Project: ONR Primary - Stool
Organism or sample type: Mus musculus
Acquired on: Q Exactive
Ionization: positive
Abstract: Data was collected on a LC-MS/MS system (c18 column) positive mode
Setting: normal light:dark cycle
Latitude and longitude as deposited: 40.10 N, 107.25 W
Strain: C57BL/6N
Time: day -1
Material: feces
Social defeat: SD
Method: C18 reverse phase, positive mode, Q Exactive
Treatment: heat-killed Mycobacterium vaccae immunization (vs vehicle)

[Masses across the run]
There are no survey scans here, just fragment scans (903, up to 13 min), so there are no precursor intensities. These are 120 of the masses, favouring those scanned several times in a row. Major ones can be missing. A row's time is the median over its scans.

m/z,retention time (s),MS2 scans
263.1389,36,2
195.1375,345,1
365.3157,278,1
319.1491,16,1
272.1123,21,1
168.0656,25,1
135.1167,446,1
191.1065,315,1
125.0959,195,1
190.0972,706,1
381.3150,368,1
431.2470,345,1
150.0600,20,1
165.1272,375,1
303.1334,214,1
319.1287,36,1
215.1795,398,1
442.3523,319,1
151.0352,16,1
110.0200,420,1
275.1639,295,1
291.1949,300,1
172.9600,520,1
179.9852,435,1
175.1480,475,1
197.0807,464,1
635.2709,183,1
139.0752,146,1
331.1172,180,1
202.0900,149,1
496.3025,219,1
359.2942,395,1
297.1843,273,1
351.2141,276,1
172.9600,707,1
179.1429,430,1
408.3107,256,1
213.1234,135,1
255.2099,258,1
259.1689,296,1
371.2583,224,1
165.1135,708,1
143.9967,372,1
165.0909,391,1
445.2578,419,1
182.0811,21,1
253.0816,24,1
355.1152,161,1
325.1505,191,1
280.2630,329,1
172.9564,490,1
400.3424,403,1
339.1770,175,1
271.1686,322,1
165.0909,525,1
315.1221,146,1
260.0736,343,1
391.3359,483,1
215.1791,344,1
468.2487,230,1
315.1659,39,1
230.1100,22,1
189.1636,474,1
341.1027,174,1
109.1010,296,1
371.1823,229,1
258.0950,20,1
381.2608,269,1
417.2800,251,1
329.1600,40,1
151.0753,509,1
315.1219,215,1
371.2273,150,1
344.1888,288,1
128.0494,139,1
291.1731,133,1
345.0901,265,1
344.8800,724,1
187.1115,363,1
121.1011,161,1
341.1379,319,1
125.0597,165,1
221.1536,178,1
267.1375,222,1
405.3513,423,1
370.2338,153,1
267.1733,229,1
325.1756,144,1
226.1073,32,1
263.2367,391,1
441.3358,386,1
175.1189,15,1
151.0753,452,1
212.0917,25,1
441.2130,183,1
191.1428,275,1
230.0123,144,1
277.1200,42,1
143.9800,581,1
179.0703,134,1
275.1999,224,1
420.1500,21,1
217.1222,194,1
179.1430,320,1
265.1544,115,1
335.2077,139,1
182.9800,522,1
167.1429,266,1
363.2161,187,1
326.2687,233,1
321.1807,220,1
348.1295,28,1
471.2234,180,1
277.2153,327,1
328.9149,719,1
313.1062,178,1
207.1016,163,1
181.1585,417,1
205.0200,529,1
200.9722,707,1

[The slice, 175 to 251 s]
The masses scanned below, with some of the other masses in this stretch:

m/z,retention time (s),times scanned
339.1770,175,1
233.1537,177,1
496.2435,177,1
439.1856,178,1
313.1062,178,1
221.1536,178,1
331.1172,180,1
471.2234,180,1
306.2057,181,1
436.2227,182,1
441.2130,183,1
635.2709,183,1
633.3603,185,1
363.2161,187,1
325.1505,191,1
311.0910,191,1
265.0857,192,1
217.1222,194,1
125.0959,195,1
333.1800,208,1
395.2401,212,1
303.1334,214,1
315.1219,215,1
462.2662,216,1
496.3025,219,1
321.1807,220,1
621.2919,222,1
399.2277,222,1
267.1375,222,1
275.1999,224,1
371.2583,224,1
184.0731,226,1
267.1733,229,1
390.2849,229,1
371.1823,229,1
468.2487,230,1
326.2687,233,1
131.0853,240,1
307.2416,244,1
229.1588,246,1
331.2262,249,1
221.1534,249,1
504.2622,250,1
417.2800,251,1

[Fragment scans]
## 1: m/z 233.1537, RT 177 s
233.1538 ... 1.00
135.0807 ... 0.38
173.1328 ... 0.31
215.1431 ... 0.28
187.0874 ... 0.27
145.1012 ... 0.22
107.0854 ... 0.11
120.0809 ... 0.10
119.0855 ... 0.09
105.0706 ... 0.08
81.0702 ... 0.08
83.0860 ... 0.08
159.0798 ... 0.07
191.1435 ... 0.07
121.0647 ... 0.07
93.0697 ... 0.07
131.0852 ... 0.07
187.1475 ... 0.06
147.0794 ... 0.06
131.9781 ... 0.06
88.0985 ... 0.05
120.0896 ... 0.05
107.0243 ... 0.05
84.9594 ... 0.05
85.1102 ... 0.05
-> Level 4: C15H21O2+.
Fragment ions:
  233.1538 precursor
  215.1431 C15H19O+
  191.1435 C13H19O+
  187.1475 C14H19+
  173.1328 C13H17+
  159.0798 C11H11O+
  145.1012 C11H13+
  135.0807 C9H11O+
  131.0852 C10H11+
  121.0647 C8H9O+
  119.0855 C9H11+
  107.0854 C8H11+
  105.0706 C8H9+
  93.0697 C7H9+
  83.0860 C6H11+
  81.0702 C6H9+

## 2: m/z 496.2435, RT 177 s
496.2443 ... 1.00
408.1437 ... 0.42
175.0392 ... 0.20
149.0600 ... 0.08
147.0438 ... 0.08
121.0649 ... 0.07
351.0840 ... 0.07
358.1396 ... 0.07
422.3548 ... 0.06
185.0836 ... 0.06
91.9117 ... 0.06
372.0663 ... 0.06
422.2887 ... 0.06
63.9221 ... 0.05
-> Likely formula C27H33N3O6 ([M+H]+, ion C27H34N3O6+). This scan alone may not settle the call.
Fragment ions:
  496.2443 precursor
  408.1437 C23H22NO6+
  358.1396 C18H20N3O5+
  351.0840 C18H13N3O5+•
  185.0836 C12H11NO+•
  175.0392 C10H7O3+
  149.0600 C9H9O2+
  147.0438 C9H7O2+
  121.0649 C8H9O+
Chance of each structure for C27H33N3O6 [M+H]+:
  0.06 COc1ccc2cc1Oc1cc(cc(OC)c1O)C=CC(=O)NCCCCNCCCNC(=O)C=C2
  0.04 COc1cc2ccc1Oc1cc(cc(OC)c1O)C=CC(=O)NCCCCNCCCNC(=O)C=C2 (in silico)
  0.03 COc1c2ccc(c1OC)Oc1cc(ccc1O)C=CC(=O)NCCCNCCCCNC(=O)C=C2
  0.87 something else

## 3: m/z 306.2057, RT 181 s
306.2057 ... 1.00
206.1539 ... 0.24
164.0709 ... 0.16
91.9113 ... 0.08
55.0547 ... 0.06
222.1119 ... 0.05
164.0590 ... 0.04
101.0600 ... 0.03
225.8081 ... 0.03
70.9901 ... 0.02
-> Ion formula C18H28NO3+; adduct and structure open.
Fragment ions:
  306.2057 precursor
  222.1119 C12H16NO3+
  206.1539 C13H20NO+
  164.0709 C9H10NO2+
  101.0600 C5H9O2+
  55.0547 C4H7+

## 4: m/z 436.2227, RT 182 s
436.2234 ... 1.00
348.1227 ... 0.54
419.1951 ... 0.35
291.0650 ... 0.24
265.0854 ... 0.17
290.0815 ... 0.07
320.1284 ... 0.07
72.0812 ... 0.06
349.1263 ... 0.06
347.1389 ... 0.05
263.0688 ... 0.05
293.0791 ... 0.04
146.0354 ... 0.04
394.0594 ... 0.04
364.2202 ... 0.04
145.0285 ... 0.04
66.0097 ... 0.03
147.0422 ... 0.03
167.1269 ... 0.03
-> Likely formula C25H29N3O4 ([M+H]+, ion C25H30N3O4+).
Fragment ions:
  436.2234 precursor
  348.1227 C21H18NO4+
  347.1389 C21H19N2O3+
  320.1284 C20H18NO3+
  291.0650 C18H11O4+
  290.0815 C18H12NO3+
  265.0854 C17H13O3+
  146.0354 C7H4N3O+
  145.0285 C9H5O2+
  72.0812 C4H10N+
Chance of each structure for C25H29N3O4 [M+H]+:
  0.28 Cadabicine, O=C1C=Cc2ccc(O)c(c2)Oc2ccc(cc2)C=CC(=O)NCCCNCCCCN1
  0.08 O=C1C=Cc2ccc(cc2)Oc2cc(ccc2O)C=CC(=O)NCCCNCCCCN1 (in silico)
  0.64 something else

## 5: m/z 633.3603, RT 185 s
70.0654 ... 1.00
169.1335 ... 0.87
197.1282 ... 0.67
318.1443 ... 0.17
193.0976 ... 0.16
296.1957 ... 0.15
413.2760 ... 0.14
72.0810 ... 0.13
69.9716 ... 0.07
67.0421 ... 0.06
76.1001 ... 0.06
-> Likely formula C31H48N6O8 ([M+H]+, ion C31H49N6O8+). Class: Polypeptides.
Fragment ions:
  413.2760 C20H37N4O5+
  318.1443 C16H20N3O4+
  296.1957 C13H24N6O2+•
  197.1282 C10H17N2O2+
  193.0976 C10H13N2O2+
  169.1335 C9H17N2O+
  72.0810 C4H10N+
  70.0654 C4H8N+
Chance of each structure for C31H48N6O8 [M+H]+:
  0.22 CC(C)C(NC(=O)C(NC(=O)C(NC(=O)C1CCCN1C(=O)C(Cc1ccc(O)cc1)NC(=O)CN)C(C)C)C(C)C)C(=O)O (in silico)
  0.78 something else

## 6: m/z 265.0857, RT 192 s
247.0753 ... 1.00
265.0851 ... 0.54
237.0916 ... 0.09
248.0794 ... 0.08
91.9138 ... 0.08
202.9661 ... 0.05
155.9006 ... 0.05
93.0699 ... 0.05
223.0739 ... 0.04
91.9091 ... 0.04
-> Tentative composition C17H13O3+. This scan alone may not settle the call.
Fragment ions:
  265.0851 precursor
  247.0753 C17H11O2+
  237.0916 C16H13O2+

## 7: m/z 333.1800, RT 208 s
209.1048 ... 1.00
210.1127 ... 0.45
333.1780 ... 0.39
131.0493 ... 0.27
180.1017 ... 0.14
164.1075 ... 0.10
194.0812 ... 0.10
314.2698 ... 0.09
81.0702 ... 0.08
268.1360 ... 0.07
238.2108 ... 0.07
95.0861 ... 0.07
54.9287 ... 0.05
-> Formula candidates: C18H25N2O4+ 0.75. Top candidate: [M+H]+ of C18H24N2O4. Assuming C18H25N2O4+: fragments: 210.1127 C11H16NO3+, 194.0812 C10H12NO3+, 180.1017 C10H14NO2+, 164.1075 C10H14NO+, 131.0493 C9H7O+, 95.0861 C7H11+, 81.0702 C6H9+. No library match.

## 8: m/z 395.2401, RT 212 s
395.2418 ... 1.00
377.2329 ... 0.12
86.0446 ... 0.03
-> Tentative composition C20H36NaO6+. This scan alone may not settle the call.

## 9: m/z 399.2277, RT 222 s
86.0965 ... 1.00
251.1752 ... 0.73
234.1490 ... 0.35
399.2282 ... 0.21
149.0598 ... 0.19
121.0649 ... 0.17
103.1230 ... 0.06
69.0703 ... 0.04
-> Likely formula C23H30N2O4 ([M+H]+, ion C23H31N2O4+). Class: Phenols.
Fragment ions:
  399.2282 precursor
  251.1752 C14H23N2O2+
  234.1490 C14H20NO2+
  149.0598 C9H9O2+
  121.0649 C8H9O+
  103.1230 C5H15N2+
  86.0965 C5H12N+
  69.0703 C5H9+

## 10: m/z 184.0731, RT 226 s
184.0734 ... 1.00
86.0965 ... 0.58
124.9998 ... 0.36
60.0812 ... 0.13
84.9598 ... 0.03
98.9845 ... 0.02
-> Ion formula C5H15NO4P+; adduct and structure open.
Fragment ions:
  184.0734 precursor
  124.9998 C2H6O4P+
  98.9845 H4O4P+
  86.0965 C5H12N+
  60.0812 C3H10N+

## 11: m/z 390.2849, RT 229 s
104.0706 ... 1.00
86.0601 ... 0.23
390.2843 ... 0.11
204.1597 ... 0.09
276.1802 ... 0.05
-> Tentative composition C20H40NO6+. Another ion of the same compound would help confirm this.
Fragment ions:
  390.2843 precursor
  276.1802 C13H26NO5+
  204.1597 C10H22NO3+

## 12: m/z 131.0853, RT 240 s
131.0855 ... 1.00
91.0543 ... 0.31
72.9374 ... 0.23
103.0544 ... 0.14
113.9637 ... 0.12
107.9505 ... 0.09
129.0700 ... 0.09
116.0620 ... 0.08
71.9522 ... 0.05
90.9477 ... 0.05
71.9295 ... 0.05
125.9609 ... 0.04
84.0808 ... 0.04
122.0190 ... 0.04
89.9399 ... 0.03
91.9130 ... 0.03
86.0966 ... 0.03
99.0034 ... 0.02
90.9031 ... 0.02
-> Neutral losses: C2H4 to 103.0544. Small ions: 129.0700 C10H9+, 103.0544 C8H7+, 91.0543 C7H7+. Often a marker: 91.0543 (benzyl or tropylium); isomers are possible. No formula scored well. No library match.

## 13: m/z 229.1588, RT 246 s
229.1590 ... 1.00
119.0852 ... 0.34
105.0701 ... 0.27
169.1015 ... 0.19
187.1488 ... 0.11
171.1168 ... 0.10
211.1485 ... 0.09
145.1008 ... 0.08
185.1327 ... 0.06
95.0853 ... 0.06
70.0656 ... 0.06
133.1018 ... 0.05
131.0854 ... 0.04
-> The ion is best explained as C16H21O+.
Fragment ions:
  229.1590 precursor
  211.1485 C16H19+
  187.1488 C14H19+
  185.1327 C14H17+
  171.1168 C13H15+
  169.1015 C13H13+
  145.1008 C11H13+
  133.1018 C10H13+
  131.0854 C10H11+
  119.0852 C9H11+
  105.0701 C8H9+
  95.0853 C7H11+

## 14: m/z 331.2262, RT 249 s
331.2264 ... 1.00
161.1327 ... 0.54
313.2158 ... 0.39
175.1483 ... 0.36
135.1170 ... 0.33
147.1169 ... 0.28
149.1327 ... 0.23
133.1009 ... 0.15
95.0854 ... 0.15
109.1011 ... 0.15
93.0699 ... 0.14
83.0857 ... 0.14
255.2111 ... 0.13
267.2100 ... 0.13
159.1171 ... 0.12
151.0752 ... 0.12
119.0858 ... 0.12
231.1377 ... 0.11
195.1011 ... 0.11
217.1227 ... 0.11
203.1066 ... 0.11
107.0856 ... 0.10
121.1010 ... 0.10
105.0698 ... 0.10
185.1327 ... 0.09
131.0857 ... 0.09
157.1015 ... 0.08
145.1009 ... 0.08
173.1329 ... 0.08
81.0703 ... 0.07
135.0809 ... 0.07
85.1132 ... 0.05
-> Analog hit: Muricholic acid | CC(CCC(=O)O)C1CCC2C3C(O)C(O)C4CC(O)CCC4(C)C3CCC12C | [M+H-2H2O]+ | delta -42.0470 | -C3H6. That gives C21H31O3+. The scaffold is a hypothesis.
Fragment ions:
  331.2264 precursor
  313.2158 C21H29O2+
  255.2111 C19H27+
  203.1066 C13H15O2+
  185.1327 C14H17+
  175.1483 C13H19+
  173.1329 C13H17+
  161.1327 C12H17+
  159.1171 C12H15+
  157.1015 C12H13+
  151.0752 C9H11O2+
  149.1327 C11H17+
  147.1169 C11H15+
  145.1009 C11H13+
  135.1170 C10H15+
  135.0809 C9H11O+
  133.1009 C10H13+
  131.0857 C10H11+
  121.1010 C9H13+
  119.0858 C9H11+
  109.1011 C8H13+
  107.0856 C8H11+
  105.0698 C8H9+
  95.0854 C7H11+
  93.0699 C7H9+
  83.0857 C6H11+
  81.0703 C6H9+

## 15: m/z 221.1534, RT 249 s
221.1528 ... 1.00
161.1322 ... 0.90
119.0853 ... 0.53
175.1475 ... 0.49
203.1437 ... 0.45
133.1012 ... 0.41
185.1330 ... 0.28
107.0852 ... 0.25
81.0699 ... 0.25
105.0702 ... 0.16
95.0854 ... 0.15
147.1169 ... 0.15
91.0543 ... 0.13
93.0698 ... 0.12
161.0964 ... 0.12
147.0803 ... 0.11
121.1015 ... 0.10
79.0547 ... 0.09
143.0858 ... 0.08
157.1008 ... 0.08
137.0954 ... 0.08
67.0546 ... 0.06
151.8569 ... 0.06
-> Likely formula C14H20O2 ([M+H]+, ion C14H21O2+).
Fragment ions:
  221.1528 precursor
  203.1437 C14H19O+
  185.1330 C14H17+
  175.1475 C13H19+
  161.1322 C12H17+
  161.0964 C11H13O+
  157.1008 C12H13+
  147.1169 C11H15+
  147.0803 C10H11O+
  143.0858 C11H11+
  137.0954 C9H13O+
  133.1012 C10H13+
  121.1015 C9H13+
  119.0853 C9H11+
  107.0852 C8H11+
  105.0702 C8H9+
  95.0854 C7H11+
  93.0698 C7H9+
  91.0543 C7H7+
  81.0699 C6H9+
  79.0547 C6H7+
  67.0546 C5H7+

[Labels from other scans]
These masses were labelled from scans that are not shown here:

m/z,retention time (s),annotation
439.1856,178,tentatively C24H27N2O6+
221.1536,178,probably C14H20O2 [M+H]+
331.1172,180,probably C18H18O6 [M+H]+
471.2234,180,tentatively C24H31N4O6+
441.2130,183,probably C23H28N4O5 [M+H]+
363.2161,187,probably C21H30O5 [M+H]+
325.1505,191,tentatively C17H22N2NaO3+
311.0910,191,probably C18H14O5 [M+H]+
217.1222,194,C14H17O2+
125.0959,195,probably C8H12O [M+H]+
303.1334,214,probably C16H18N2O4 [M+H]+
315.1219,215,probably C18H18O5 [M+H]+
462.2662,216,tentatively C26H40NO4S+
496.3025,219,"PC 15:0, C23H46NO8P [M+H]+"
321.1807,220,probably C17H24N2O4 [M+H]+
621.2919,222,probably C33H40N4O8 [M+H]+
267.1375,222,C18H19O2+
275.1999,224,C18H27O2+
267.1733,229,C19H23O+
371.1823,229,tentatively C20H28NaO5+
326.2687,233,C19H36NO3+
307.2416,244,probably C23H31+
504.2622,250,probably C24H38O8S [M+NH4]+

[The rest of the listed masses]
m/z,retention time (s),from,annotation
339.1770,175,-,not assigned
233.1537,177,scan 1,C15H21O2+
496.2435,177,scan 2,probably C27H33N3O6 [M+H]+
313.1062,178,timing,probably [M+H-H2O]+ of the molecule that gives 331.1172 (C18H18O6)
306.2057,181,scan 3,C18H28NO3+
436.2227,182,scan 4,probably C25H29N3O4 [M+H]+
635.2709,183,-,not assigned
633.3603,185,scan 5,probably C31H48N6O8 [M+H]+
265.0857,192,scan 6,tentatively C17H13O3+
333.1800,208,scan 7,not assigned
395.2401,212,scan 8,tentatively C20H36NaO6+
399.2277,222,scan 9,probably C23H30N2O4 [M+H]+
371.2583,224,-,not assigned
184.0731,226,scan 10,C5H15NO4P+
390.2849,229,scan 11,tentatively C20H40NO6+
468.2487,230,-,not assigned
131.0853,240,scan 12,not assigned
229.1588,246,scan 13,C16H21O+
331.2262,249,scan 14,C21H31O3+
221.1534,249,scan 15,probably C14H20O2 [M+H]+
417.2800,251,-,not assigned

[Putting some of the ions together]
- At 180 s, 2 masses probably come from one molecule, C18H18O6: 331.1172 [M+H]+ and 313.1062 [M+H-H2O]+.